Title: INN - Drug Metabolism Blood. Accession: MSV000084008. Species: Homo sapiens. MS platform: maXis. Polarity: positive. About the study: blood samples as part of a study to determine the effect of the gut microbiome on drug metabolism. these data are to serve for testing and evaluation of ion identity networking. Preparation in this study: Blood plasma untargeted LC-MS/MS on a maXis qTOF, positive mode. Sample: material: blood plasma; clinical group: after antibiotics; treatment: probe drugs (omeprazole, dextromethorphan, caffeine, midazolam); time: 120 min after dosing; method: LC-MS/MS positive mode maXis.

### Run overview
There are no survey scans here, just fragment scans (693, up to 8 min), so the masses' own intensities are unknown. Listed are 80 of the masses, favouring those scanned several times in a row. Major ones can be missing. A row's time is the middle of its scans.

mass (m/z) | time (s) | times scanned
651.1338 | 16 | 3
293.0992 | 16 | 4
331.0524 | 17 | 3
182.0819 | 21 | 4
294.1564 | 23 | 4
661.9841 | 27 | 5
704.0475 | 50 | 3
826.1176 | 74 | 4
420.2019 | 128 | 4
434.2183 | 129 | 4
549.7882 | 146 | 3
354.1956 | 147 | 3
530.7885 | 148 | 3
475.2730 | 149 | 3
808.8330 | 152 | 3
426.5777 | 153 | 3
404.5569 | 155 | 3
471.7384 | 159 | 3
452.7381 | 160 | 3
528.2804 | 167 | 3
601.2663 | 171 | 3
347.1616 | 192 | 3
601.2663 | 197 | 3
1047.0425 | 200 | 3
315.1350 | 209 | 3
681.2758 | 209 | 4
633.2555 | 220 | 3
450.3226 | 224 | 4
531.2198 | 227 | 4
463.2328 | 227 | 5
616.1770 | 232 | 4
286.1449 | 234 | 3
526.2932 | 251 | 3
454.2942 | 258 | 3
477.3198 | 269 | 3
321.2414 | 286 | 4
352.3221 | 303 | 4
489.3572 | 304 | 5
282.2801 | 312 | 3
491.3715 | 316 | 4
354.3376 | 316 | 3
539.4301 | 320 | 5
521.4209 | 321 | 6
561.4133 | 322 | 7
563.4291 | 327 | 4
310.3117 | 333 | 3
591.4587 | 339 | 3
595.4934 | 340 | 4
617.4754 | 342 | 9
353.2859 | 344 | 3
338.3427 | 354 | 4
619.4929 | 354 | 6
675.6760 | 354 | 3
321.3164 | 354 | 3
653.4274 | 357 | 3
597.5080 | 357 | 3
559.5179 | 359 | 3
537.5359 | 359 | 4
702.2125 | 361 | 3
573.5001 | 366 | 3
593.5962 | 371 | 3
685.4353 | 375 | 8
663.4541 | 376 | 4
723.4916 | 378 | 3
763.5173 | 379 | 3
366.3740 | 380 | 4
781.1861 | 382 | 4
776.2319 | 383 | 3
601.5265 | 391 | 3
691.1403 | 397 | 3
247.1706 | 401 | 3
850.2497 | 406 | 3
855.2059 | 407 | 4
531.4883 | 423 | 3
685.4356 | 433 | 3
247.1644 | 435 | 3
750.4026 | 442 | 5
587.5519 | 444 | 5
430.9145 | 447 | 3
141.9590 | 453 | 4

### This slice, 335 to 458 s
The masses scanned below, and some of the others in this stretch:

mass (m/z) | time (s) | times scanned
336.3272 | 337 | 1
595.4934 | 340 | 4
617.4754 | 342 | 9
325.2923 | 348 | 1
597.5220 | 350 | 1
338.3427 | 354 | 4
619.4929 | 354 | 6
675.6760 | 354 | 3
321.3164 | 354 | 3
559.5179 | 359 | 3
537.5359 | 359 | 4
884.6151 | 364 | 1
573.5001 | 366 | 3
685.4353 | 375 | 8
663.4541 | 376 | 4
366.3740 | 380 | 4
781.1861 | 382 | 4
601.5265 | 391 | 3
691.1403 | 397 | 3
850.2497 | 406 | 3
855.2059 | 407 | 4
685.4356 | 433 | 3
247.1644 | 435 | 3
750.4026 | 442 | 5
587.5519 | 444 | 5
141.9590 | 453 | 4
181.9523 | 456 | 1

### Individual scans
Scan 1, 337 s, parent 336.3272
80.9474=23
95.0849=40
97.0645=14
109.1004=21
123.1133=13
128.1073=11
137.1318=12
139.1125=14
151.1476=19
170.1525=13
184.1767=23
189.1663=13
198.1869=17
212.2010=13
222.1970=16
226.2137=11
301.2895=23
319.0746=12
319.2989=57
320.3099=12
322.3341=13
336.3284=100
A weak lead: FA 22:2 amide, C22H41NO, [M+H]+.
Peak formulas, by exact mass: 95.0849 C7H11+; 97.0645 C6H9O+; 109.1004 C8H13+; 128.1073 C7H14NO+; 137.1318 C10H17+; 139.1125 C9H15O+; 151.1476 C11H19+; 170.1525 C10H20NO+; 198.1869 C12H24NO+; 212.2010 C13H26NO+; 226.2137 C14H28NO+; 301.2895 C22H37+ loss of H2O + NH3; 319.2989 C22H39O+ loss of NH3; 336.3284 C22H42NO+ precursor

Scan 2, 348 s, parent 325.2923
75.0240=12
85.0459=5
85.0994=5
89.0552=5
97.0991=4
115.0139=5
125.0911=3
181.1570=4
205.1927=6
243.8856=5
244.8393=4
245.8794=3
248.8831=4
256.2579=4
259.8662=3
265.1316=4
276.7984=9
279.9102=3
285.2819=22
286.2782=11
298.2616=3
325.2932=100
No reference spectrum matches. No formula scored well. Small ions: 97.0991 C7H13+, 85.0994 C6H13+.

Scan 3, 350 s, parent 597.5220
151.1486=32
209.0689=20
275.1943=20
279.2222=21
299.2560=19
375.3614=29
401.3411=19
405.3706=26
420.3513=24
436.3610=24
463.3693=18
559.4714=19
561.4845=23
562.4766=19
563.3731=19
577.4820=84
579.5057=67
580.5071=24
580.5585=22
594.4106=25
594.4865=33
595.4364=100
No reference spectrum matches. No formula scored well. Neutral losses: H2O to 579.5057. Small ions: 151.1486 C11H19+.

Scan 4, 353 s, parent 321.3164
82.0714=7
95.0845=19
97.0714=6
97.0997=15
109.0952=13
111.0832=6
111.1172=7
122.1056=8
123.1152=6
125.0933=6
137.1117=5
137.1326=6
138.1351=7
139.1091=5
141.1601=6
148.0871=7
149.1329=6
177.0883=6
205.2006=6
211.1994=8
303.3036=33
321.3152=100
Composition C22H41O+; not identified further.

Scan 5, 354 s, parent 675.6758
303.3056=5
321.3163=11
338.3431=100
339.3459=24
Composition C44H87N2O2+; not identified further.
Peak formulas, by exact mass: 303.3056 C22H39+; 321.3163 C22H41O+; 338.3431 C22H44NO+

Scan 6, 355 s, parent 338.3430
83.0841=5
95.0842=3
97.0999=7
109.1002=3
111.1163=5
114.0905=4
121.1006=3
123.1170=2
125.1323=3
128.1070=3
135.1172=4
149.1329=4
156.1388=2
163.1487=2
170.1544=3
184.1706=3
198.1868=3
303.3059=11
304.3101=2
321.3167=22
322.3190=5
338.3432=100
FA 22:1 amide, C22H43NO, [M+H]+ (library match).
Peak formulas, by exact mass: 83.0841 C6H11+; 95.0842 C7H11+; 97.0999 C7H13+; 109.1002 C8H13+; 111.1163 C8H15+; 114.0905 C6H12NO+; 121.1006 C9H13+; 123.1170 C9H15+; 125.1323 C9H17+; 128.1070 C7H14NO+; 135.1172 C10H15+; 149.1329 C11H17+; 156.1388 C9H18NO+; 163.1487 C12H19+; 170.1544 C10H20NO+; 184.1706 C11H22NO+; 198.1868 C12H24NO+; 303.3059 C22H39+ loss of H2O + NH3; 321.3167 C22H41O+ loss of NH3; 338.3432 C22H44NO+ precursor

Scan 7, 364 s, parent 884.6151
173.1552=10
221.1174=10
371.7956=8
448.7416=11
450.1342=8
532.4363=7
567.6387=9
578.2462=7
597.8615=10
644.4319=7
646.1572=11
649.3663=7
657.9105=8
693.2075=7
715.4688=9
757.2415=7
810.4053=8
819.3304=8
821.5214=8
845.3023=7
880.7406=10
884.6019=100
Composition C46H87NNaO13+; not identified further. This ion alone may not settle the call.

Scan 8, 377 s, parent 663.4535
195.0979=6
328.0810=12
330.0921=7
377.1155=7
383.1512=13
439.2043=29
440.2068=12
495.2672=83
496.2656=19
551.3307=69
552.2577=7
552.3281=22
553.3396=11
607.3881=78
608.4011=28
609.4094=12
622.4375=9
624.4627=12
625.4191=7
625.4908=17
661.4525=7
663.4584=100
Composition C42H64O4P+; not identified further.
Peak formulas, by exact mass: 439.2043 C26H32O4P+; 495.2672 C30H40O4P+; 551.3307 C34H48O4P+; 553.3396 C34H50O4P+; 607.3881 C38H56O4P+ loss of C4H8; 609.4094 C38H58O4P+ loss of C4H6

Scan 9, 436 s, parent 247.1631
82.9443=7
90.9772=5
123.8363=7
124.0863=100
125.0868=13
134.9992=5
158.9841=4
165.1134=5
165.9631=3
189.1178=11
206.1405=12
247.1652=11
Possibly a dimer of the ion at 124.0863. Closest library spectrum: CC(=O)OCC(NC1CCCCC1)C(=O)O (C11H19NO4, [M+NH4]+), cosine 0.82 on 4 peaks; too weak to name it. No formula scored well.

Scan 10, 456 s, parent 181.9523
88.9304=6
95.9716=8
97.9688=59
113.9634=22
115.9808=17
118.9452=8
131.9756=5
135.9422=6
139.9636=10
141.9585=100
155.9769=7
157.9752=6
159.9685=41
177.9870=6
Reads as inorganic or metal-containing ion.

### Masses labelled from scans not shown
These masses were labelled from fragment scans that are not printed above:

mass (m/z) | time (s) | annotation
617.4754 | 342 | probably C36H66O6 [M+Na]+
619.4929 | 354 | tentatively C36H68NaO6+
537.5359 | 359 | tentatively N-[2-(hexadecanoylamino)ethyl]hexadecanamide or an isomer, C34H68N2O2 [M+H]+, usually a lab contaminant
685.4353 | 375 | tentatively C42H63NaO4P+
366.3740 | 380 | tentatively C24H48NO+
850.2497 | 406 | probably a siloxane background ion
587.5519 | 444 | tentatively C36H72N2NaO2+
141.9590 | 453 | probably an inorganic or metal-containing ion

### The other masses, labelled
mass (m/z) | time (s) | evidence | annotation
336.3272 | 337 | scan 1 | tentatively FA 22:2 amide, C22H41NO [M+H]+, usually a lab contaminant
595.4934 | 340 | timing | probably [M+H]+ of the molecule that gives 617.4754 (C36H66O6)
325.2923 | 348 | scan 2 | unknown
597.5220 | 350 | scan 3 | unknown
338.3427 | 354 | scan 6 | putatively FA 22:1 amide, C22H43NO [M+H]+, usually a lab contaminant
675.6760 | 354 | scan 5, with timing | probably [2M+H]+ of the molecule that gives 338.3427 (putatively FA 22:1 amide), usually a lab contaminant
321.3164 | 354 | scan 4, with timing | probably [M+H-NH3]+ of the molecule that gives 338.3427 (putatively FA 22:1 amide), usually a lab contaminant
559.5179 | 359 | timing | probably [M+Na]+ of the molecule that gives 537.5359 (tentatively N-[2-(hexadecanoylamino)ethyl]hexadecanamide or an isomer), usually a lab contaminant
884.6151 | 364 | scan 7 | probably C46H87NNaO13+
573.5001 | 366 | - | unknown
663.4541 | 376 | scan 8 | C42H64O4P+
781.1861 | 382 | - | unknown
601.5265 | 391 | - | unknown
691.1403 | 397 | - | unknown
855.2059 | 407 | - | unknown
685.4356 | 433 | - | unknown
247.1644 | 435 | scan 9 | unknown
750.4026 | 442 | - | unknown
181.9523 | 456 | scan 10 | probably an inorganic or metal-containing ion

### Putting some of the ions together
- At 342 s, 2 masses probably come from one molecule, C36H66O6: 617.4754 [M+Na]+ and 595.4934 [M+H]+.
- At 354 s, 3 masses probably come from one molecule, putatively FA 22:1 amide (C22H43NO), usually a lab contaminant: 338.3427 [M+H]+, 675.6760 [2M+H]+ and 321.3164 [M+H-NH3]+.
- At 359 s, 2 masses probably come from one molecule, tentatively N-[2-(hexadecanoylamino)ethyl]hexadecanamide or an isomer (C34H68N2O2), usually a lab contaminant: 537.5359 [M+H]+ and 559.5179 [M+Na]+.